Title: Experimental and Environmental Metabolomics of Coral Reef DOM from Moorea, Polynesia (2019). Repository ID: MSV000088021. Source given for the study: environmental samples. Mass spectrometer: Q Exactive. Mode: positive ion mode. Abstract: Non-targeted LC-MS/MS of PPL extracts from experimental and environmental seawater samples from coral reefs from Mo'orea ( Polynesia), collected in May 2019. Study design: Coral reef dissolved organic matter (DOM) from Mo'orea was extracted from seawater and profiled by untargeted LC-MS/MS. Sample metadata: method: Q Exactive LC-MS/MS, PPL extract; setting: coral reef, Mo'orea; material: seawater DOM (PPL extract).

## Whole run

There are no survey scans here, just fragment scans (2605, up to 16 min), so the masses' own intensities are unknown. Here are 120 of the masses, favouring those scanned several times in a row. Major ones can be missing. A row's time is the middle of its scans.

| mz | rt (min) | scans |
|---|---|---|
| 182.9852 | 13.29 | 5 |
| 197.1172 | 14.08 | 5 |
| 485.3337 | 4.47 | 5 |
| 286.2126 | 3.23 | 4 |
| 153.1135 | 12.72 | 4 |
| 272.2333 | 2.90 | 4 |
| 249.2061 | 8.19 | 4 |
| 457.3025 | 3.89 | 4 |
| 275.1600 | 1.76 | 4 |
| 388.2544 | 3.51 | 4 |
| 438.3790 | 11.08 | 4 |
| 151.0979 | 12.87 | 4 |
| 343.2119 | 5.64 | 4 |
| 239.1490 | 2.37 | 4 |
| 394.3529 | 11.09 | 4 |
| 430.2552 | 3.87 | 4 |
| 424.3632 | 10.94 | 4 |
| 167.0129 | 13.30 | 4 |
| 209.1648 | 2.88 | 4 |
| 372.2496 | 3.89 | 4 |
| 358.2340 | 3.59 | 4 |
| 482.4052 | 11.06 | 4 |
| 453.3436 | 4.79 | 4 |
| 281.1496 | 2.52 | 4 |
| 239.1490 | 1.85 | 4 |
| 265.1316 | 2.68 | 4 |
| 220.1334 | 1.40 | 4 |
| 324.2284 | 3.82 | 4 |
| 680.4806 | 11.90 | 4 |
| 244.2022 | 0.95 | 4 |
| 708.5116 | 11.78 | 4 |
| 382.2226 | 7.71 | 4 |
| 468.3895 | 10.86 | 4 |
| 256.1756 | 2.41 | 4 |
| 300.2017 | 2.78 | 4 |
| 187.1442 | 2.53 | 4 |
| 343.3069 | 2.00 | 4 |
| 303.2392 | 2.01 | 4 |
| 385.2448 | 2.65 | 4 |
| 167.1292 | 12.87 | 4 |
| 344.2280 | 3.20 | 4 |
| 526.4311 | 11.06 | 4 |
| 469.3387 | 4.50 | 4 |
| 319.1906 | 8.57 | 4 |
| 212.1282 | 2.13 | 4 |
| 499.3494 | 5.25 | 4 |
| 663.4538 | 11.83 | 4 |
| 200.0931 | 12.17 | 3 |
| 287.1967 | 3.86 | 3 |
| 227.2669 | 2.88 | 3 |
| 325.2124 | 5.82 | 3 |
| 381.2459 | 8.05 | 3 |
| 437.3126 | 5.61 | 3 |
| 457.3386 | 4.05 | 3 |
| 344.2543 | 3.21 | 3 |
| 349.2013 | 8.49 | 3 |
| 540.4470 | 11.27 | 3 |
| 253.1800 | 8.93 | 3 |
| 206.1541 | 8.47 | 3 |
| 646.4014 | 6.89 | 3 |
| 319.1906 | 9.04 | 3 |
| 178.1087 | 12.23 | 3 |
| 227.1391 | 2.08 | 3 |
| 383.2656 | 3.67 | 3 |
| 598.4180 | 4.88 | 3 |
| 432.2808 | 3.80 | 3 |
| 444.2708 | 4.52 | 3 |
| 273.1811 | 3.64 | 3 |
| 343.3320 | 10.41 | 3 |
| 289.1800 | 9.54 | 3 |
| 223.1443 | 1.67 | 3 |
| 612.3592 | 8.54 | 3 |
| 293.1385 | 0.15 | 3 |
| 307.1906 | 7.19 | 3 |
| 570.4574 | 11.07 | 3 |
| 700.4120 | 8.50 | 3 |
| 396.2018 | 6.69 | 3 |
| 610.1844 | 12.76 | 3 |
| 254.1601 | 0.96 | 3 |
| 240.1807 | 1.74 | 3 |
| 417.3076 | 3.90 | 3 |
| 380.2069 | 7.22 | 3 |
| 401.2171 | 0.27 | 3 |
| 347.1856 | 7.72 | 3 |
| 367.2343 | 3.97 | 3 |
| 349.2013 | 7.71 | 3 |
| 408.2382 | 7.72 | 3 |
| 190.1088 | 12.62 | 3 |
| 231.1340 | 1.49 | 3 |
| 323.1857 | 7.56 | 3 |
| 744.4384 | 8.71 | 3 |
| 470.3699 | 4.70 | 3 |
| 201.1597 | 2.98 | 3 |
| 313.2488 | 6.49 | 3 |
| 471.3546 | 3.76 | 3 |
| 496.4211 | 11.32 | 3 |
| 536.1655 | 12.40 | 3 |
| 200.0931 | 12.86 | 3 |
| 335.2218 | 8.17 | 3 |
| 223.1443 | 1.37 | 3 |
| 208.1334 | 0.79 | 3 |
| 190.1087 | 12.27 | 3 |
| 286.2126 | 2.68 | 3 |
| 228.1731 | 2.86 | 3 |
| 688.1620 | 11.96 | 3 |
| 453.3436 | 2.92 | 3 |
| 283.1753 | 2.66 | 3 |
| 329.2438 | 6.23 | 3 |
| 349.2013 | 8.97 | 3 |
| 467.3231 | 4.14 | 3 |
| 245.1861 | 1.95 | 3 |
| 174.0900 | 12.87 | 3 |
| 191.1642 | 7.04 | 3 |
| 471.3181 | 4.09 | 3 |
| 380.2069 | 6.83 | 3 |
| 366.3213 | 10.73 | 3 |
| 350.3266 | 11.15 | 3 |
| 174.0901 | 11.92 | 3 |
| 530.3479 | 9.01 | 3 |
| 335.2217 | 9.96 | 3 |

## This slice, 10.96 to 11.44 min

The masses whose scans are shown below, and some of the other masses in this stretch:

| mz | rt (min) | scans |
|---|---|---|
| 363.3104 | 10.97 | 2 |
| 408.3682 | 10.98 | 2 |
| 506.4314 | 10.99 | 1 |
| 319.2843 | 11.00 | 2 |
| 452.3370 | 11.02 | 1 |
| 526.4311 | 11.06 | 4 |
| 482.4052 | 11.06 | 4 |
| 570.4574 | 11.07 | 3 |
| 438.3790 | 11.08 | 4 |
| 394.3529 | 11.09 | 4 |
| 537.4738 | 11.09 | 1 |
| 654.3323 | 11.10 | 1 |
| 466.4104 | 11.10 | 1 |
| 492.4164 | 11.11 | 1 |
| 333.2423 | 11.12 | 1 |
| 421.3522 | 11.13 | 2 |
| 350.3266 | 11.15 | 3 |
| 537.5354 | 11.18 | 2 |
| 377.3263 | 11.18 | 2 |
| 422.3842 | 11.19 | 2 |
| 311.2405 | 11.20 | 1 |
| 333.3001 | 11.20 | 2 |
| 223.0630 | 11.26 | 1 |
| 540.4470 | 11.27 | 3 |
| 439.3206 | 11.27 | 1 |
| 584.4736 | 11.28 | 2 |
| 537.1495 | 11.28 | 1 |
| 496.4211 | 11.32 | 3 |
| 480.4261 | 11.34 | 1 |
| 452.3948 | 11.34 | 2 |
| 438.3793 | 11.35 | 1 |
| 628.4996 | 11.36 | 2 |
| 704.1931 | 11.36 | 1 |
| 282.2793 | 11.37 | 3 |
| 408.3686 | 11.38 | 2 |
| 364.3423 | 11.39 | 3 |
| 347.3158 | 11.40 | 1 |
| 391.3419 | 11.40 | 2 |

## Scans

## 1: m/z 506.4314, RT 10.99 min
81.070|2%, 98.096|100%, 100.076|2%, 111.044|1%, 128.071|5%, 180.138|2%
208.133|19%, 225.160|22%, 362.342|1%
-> Tentative composition C30H56N3O3+.
Peak formulas, by exact mass: 98.096 = C6H12N+ | 128.071 = C6H10NO2+ | 208.133 = C12H18NO2+ | 225.160 = C12H21N2O2+

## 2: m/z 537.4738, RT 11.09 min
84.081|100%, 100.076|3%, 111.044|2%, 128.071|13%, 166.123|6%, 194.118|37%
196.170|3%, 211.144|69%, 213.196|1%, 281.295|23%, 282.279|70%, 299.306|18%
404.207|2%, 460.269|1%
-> Tentative formulas, best first: C31H61N4O3+, score 0.70. If right, neutral C31H60N4O3, [M+H]+. Under C31H61N4O3+: fragment formulas: 299.306 C18H39N2O+, 282.279 C18H36NO+, 281.295 C18H37N2+, 211.144 C11H19N2O2+, 194.118 C11H16NO2+, 166.123 C10H16NO+, 128.071 C6H10NO2+, 84.081 C5H10N+.

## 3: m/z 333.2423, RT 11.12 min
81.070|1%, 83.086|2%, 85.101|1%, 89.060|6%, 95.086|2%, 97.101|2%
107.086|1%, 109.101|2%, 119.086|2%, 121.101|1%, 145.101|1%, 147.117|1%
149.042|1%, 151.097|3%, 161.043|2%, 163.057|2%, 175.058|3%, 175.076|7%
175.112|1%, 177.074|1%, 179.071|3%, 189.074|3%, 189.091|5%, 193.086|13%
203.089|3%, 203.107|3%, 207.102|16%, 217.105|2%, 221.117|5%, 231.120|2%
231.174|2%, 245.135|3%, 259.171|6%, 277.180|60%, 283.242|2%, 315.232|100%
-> Ion formula C21H33O3+; adduct and structure open.
Peak formulas, by exact mass: 175.076 = C11H11O2+ | 189.091 = C12H13O2+ | 193.086 = C11H13O3+ | 207.102 = C12H15O3+ | 221.117 = C13H17O3+ | 277.180 = C17H25O3+ loss of C4H8 | 315.232 = C21H31O2+ loss of H2O

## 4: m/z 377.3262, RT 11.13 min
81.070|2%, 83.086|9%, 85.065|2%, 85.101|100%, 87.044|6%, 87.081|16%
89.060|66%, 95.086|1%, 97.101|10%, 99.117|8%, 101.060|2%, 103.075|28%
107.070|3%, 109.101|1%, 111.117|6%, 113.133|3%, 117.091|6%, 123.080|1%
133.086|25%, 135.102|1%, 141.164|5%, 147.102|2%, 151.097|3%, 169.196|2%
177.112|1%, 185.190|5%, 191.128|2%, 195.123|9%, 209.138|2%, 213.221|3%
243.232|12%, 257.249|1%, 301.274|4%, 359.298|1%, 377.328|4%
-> C21H45O5+; most likely C21H44O5 as [M+H]+. No structure assigned. Class: Organooxygen compounds.
Peak formulas, by exact mass: 83.086 = C6H11+ | 85.101 = C6H13+ | 87.044 = C4H7O2+ | 87.081 = C5H11O+ | 97.101 = C7H13+ | 99.117 = C7H15+ | 103.075 = C5H11O2+ | 111.117 = C8H15+ | 117.091 = C6H13O2+ | 141.164 = C10H21+ | 185.190 = C12H25O+ | 195.123 = C8H19O5+ | 243.232 = C15H31O2+ | 377.328 = C21H45O5+ (precursor)

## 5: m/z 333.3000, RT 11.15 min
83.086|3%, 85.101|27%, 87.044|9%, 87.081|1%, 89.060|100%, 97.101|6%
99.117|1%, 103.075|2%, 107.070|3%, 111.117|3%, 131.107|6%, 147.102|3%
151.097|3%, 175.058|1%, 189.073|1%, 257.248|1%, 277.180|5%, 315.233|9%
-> Ion formula C19H41O4+; adduct and structure open. Class: Organooxygen compounds. May be an in-source fragment.
Peak formulas, by exact mass: 85.101 = C6H13+ | 87.044 = C4H7O2+ | 97.101 = C7H13+ | 131.107 = C7H15O2+

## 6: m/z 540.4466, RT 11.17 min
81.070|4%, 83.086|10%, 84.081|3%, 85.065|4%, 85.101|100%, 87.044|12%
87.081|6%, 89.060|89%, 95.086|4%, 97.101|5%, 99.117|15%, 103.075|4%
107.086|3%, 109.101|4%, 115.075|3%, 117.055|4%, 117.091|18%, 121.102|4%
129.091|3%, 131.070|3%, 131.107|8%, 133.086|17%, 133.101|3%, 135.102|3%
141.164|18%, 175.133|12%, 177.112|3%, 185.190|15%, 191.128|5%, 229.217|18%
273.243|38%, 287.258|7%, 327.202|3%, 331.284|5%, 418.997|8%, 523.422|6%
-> C28H62NO8+; most likely C28H58O8 as [M+NH4]+. No structure assigned. Class: Organooxygen compounds.
Peak formulas, by exact mass: 81.070 = C6H9+ | 83.086 = C6H11+ | 85.101 = C6H13+ | 87.044 = C4H7O2+ | 87.081 = C5H11O+ | 97.101 = C7H13+ | 99.117 = C7H15+ | 117.091 = C6H13O2+ | 131.107 = C7H15O2+ | 141.164 = C10H21+ | 175.133 = C9H19O3+ | 185.190 = C12H25O+ | 191.128 = C9H19O4+ | 229.217 = C14H29O2+ | 273.243 = C16H33O3+ | 287.258 = C17H35O3+ | 523.422 = C28H59O8+ loss of NH3

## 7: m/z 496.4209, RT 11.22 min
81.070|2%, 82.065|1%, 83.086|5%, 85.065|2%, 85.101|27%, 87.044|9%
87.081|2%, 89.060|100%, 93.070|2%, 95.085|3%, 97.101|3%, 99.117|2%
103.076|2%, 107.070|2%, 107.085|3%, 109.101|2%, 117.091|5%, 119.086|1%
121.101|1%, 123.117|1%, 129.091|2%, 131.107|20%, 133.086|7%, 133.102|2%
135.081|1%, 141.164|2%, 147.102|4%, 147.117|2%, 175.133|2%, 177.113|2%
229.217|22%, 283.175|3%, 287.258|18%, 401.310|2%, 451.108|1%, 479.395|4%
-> C26H58NO7+; most likely C26H54O7 as [M+NH4]+. No structure assigned. Class: Organooxygen compounds.
Peak formulas, by exact mass: 83.086 = C6H11+ | 85.101 = C6H13+ | 87.044 = C4H7O2+ | 117.091 = C6H13O2+ | 131.107 = C7H15O2+ | 229.217 = C14H29O2+

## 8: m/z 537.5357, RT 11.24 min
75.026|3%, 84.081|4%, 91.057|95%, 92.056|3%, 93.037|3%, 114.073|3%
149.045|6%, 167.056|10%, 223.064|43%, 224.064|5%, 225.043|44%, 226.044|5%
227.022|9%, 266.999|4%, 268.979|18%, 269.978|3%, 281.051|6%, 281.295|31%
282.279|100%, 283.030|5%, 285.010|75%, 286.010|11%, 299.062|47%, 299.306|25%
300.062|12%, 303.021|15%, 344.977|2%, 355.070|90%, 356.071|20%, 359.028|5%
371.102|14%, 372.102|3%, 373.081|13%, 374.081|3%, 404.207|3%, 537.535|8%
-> [M+H]+ of C34H68N2O2; a weak lead is N-[2-(hexadecanoylamino)ethyl]hexadecanamide, CCCCCCCCCCCCCCCC(=O)NCCNC(=O)CCCCCCCCCCCCCCC or something close to it. Some main peaks are unassigned, so the spectrum may be mixed.

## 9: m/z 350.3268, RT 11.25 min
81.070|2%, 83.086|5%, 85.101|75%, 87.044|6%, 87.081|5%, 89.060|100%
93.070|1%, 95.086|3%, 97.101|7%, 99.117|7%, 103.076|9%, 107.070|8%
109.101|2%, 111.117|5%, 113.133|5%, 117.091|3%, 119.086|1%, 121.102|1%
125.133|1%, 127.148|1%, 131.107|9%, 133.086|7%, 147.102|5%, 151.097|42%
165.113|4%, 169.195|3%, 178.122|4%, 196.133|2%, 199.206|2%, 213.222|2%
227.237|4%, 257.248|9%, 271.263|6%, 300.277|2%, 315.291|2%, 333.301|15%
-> C19H44NO4+; most likely C19H40O4 as [M+NH4]+. No structure assigned. Class: Organooxygen compounds.
Ranked candidates for C19H40O4 [M+NH4]+: 2-[2-(2-tridecoxyethoxy)ethoxy]ethanol, CCCCCCCCCCCCCOCCOCCOCCO (0.46) | 2-[2-[2-(11-methyldodecoxy)ethoxy]ethoxy]ethanol, CC(C)CCCCCCCCCCOCCOCCOCCO (0.05) | CCCCCCCCCCCCOCCCOCCOCCO (in silico) (0.03) | not listed (0.46)
Peak formulas, by exact mass: 83.086 = C6H11+ | 85.101 = C6H13+ | 87.044 = C4H7O2+ | 87.081 = C5H11O+ | 97.101 = C7H13+ | 99.117 = C7H15+ | 103.076 = C5H11O2+ | 107.070 = C4H11O3+ | 111.117 = C8H15+ | 113.133 = C8H17+ | 131.107 = C7H15O2+ | 147.102 = C7H15O3+ | 151.097 = C6H15O4+ | 165.113 = C7H17O4+ | 257.248 = C16H33O2+ | 271.263 = C17H35O2+ | 333.301 = C19H41O4+ loss of NH3

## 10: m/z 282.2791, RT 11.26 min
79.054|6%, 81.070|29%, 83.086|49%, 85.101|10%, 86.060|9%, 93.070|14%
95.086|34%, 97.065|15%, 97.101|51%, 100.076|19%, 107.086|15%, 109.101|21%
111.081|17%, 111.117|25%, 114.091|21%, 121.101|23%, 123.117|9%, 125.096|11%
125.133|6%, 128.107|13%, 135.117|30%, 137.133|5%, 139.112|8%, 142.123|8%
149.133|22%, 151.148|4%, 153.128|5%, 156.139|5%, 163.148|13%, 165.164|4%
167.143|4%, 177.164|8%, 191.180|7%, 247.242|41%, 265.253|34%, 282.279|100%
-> Ion formula C18H36NO+; adduct and structure open. Class: Fatty Acyls.
Peak formulas, by exact mass: 79.054 = C6H7+ | 81.070 = C6H9+ | 83.086 = C6H11+ | 85.101 = C6H13+ | 86.060 = C4H8NO+ | 93.070 = C7H9+ | 95.086 = C7H11+ | 97.065 = C6H9O+ | 97.101 = C7H13+ | 100.076 = C5H10NO+ | 107.086 = C8H11+ | 109.101 = C8H13+ | 111.081 = C7H11O+ | 111.117 = C8H15+ | 114.091 = C6H12NO+ | 121.101 = C9H13+ | 123.117 = C9H15+ | 125.096 = C8H13O+ | 125.133 = C9H17+ | 128.107 = C7H14NO+ | 135.117 = C10H15+ | 137.133 = C10H17+ | 139.112 = C9H15O+ | 142.123 = C8H16NO+ | 149.133 = C11H17+ | 151.148 = C11H19+ | 153.128 = C10H17O+ | 156.139 = C9H18NO+ | 165.164 = C12H21+ | 167.143 = C11H19O+ | 247.242 = C18H31+ loss of H2O + NH3 | 265.253 = C18H33O+ loss of NH3 | 282.279 = C18H36NO+ (precursor)

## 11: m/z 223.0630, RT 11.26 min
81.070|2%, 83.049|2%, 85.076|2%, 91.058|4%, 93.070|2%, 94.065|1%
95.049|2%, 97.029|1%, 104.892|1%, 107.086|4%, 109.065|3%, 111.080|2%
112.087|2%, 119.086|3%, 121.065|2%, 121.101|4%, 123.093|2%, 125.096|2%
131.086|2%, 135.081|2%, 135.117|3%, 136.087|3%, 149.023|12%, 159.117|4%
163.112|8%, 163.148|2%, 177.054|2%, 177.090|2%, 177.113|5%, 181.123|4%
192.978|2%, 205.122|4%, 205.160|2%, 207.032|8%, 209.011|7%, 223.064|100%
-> Low-mass fragments fit 135.081 C9H11O+, 131.086 C10H11+, 125.096 C8H13O+, 121.065 C8H9O+, 119.086 C9H11+, 111.080 C7H11O+, 109.065 C7H9O+, 107.086 C8H11+, 95.049 C6H7O+, 94.065 C6H8N+, 93.070 C7H9+, 85.076 C4H9N2+, 83.049 C5H7O+, 81.070 C6H9+.

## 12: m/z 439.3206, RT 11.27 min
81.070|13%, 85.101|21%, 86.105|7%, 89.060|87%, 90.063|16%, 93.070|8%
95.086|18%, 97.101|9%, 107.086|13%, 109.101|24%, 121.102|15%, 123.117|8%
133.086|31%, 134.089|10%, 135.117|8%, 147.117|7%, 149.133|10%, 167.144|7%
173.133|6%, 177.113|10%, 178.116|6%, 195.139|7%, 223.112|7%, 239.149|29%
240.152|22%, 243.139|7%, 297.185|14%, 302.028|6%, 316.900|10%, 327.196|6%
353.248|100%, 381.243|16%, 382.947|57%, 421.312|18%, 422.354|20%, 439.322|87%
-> Tentative composition C29H43O3+.
Peak formulas, by exact mass: 81.070 = C6H9+ | 85.101 = C6H13+ | 93.070 = C7H9+ | 95.086 = C7H11+ | 97.101 = C7H13+ | 107.086 = C8H11+ | 109.101 = C8H13+ | 121.102 = C9H13+ | 123.117 = C9H15+ | 135.117 = C10H15+ | 147.117 = C11H15+ | 149.133 = C11H17+ | 167.144 = C11H19O+ | 173.133 = C13H17+ | 195.139 = C12H19O2+ | 223.112 = C16H15O+ | 243.139 = C16H19O2+ | 297.185 = C20H25O2+ | 327.196 = C21H27O3+ | 353.248 = C24H33O2+ loss of C5H10O | 381.243 = C25H33O3+ loss of C4H10 | 439.322 = C29H43O3+ (precursor)

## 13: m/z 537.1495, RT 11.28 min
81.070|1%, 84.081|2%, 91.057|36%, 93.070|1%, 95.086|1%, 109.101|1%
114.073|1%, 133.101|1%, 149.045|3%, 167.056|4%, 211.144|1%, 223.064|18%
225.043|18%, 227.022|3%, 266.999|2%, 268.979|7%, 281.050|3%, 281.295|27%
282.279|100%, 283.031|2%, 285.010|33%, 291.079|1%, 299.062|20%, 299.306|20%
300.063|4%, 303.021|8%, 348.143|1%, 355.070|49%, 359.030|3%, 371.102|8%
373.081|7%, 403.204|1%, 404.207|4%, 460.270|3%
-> Likely siloxane background ion.

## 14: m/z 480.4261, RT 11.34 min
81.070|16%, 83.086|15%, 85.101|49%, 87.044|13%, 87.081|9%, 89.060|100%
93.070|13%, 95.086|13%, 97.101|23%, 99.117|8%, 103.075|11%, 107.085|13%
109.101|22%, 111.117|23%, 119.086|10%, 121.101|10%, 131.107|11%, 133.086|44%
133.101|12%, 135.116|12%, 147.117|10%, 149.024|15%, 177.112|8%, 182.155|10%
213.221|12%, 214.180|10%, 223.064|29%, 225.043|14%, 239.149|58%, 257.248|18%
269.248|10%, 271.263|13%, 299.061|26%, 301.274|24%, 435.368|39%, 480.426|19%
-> [M+NH4]+ of C26H54O6; a weak lead is 2-[2-[2-[2-(2-hexadecoxyethoxy)ethoxy]ethoxy]ethoxy]ethanol, CCCCCCCCCCCCCCCCOCCOCCOCCOCCOCCO or something close to it. Class: Organooxygen compounds.
Ranked candidates for C26H54O6 [M+NH4]+: 2-[2-[2-[2-(2-hexadecoxyethoxy)ethoxy]ethoxy]ethoxy]ethanol, CCCCCCCCCCCCCCCCOCCOCCOCCOCCOCCO (0.27) | not listed (0.73)
Peak formulas, by exact mass: 81.070 = C6H9+ | 83.086 = C6H11+ | 85.101 = C6H13+ | 87.044 = C4H7O2+ | 87.081 = C5H11O+ | 93.070 = C7H9+ | 95.086 = C7H11+ | 97.101 = C7H13+ | 99.117 = C7H15+ | 103.075 = C5H11O2+ | 107.085 = C8H11+ | 109.101 = C8H13+ | 111.117 = C8H15+ | 119.086 = C9H11+ | 121.101 = C9H13+ | 131.107 = C7H15O2+ | 133.101 = C10H13+ | 135.116 = C10H15+ | 147.117 = C11H15+ | 182.155 = C11H20NO+ | 213.221 = C14H29O+ | 214.180 = C12H24NO2+ | 239.149 = C10H23O6+ | 257.248 = C16H33O2+ | 435.368 = C24H51O6+ loss of C2H7N | 480.426 = C26H58NO6+ (precursor)

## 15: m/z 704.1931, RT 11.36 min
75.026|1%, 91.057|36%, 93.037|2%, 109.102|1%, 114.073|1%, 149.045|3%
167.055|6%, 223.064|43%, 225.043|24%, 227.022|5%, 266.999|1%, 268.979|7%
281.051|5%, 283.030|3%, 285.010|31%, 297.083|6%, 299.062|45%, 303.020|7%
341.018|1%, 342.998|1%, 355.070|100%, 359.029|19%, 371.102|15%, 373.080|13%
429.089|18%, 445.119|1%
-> Likely siloxane background ion.

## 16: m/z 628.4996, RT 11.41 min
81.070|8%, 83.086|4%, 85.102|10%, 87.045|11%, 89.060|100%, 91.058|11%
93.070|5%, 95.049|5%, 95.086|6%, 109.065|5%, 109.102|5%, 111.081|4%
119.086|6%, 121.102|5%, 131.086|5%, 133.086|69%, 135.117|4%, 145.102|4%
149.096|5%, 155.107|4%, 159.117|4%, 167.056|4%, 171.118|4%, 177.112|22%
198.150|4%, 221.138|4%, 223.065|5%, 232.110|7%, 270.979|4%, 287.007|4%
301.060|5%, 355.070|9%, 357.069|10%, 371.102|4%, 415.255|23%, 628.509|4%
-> [M+NH4]+ of C32H66O10; a weak lead is CCCCCCCCCCCCCCOCCOCCOCCOCCOCCOCCOCCOCCOCCO or something close to it. Class: Organooxygen compounds.
Peak formulas, by exact mass: 81.070 = C6H9+ | 83.086 = C6H11+ | 85.102 = C6H13+ | 87.045 = C4H7O2+ | 89.060 = C4H9O2+ | 93.070 = C7H9+ | 95.049 = C6H7O+ | 95.086 = C7H11+ | 109.065 = C7H9O+ | 109.102 = C8H13+ | 111.081 = C7H11O+ | 119.086 = C9H11+ | 121.102 = C9H13+ | 131.086 = C10H11+ | 133.086 = C6H13O3+ | 149.096 = C10H13O+ | 155.107 = C9H15O2+ | 159.117 = C12H15+ | 171.118 = C13H15+ | 177.112 = C8H17O4+ | 198.150 = C11H20NO2+ | 415.255 = C18H39O10+

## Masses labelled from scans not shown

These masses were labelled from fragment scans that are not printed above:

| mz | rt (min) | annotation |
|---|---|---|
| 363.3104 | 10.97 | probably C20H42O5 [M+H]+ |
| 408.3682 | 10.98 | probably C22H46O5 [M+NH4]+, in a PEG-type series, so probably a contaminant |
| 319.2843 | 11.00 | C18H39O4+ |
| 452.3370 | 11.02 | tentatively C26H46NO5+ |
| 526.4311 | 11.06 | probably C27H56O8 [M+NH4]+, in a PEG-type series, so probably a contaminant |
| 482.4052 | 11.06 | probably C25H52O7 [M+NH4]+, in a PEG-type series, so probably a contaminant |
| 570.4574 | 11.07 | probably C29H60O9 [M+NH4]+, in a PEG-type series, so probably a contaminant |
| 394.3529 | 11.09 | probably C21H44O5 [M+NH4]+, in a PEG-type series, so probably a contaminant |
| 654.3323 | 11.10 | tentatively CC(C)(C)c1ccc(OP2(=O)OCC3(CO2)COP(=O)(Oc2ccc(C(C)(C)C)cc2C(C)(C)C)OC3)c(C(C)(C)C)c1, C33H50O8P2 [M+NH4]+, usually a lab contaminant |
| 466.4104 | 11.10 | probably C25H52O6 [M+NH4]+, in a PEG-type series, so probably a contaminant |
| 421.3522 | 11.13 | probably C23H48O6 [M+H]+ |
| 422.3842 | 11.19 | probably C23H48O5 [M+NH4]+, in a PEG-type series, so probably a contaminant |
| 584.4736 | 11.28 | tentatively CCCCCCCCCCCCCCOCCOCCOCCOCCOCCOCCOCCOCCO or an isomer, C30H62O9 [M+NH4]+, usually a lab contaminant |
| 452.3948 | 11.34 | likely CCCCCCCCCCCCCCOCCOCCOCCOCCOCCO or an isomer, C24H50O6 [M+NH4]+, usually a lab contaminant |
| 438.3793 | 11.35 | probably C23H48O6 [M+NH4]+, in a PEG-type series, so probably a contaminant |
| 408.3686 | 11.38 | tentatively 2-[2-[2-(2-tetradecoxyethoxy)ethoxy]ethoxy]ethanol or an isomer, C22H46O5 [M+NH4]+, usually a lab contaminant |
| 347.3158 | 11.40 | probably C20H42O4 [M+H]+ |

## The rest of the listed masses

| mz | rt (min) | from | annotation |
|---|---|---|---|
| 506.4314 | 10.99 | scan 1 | tentatively C30H56N3O3+ |
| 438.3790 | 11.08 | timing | probably [M+NH4]+ of the molecule that gives 421.3522 (C23H48O6) |
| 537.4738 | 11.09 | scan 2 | unknown |
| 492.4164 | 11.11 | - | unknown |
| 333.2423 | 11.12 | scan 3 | C21H33O3+ |
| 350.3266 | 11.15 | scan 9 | probably C19H40O4 [M+NH4]+, in a PEG-type series, so probably a contaminant |
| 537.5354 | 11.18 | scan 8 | tentatively N-[2-(hexadecanoylamino)ethyl]hexadecanamide or an isomer, C34H68N2O2 [M+H]+ (the spectrum may be mixed), usually a lab contaminant |
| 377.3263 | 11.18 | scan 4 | probably C21H44O5 [M+H]+ |
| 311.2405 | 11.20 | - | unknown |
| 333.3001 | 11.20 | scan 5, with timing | probably [M+H]+ of the molecule that gives 350.3266 (C19H40O4), in a PEG-type series, so probably a contaminant |
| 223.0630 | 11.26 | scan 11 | unknown |
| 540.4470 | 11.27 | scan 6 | probably C28H58O8 [M+NH4]+, in a PEG-type series, so probably a contaminant |
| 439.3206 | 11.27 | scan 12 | tentatively C29H43O3+ |
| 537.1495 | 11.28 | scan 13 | probably a siloxane background ion |
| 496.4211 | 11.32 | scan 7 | probably C26H54O7 [M+NH4]+, in a PEG-type series, so probably a contaminant |
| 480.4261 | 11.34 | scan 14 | tentatively 2-[2-[2-[2-(2-hexadecoxyethoxy)ethoxy]ethoxy]ethoxy]ethanol or an isomer, C26H54O6 [M+NH4]+, usually a lab contaminant |
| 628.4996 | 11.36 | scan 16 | tentatively CCCCCCCCCCCCCCOCCOCCOCCOCCOCCOCCOCCOCCOCCO or an isomer, C32H66O10 [M+NH4]+, usually a lab contaminant |
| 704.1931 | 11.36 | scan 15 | probably a siloxane background ion |
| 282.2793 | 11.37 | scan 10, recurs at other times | C18H36NO+ (perhaps background, or a peak's tail) |
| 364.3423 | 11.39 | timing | probably [M+NH4]+ of the molecule that gives 347.3158 (C20H42O4) |
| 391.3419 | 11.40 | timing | probably [M+H]+ of the molecule that gives 408.3686 (C22H46O5), usually a lab contaminant |

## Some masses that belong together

- At 11.13 min, 2 masses probably come from one molecule, C23H48O6: 421.3522 [M+H]+ and 438.3790 [M+NH4]+.
- At 11.15 min, 2 masses probably come from one molecule, C19H40O4, in a PEG-type series, so probably a contaminant: 350.3266 [M+NH4]+ and 333.3001 [M+H]+.
- At 11.38 min, 2 masses probably come from one molecule, tentatively 2-[2-[2-(2-tetradecoxyethoxy)ethoxy]ethoxy]ethanol or an isomer (C22H46O5), usually a lab contaminant: 408.3686 [M+NH4]+ and 391.3419 [M+H]+.
- At 11.40 min, 2 masses probably come from one molecule, C20H42O4: 347.3158 [M+H]+ and 364.3423 [M+NH4]+.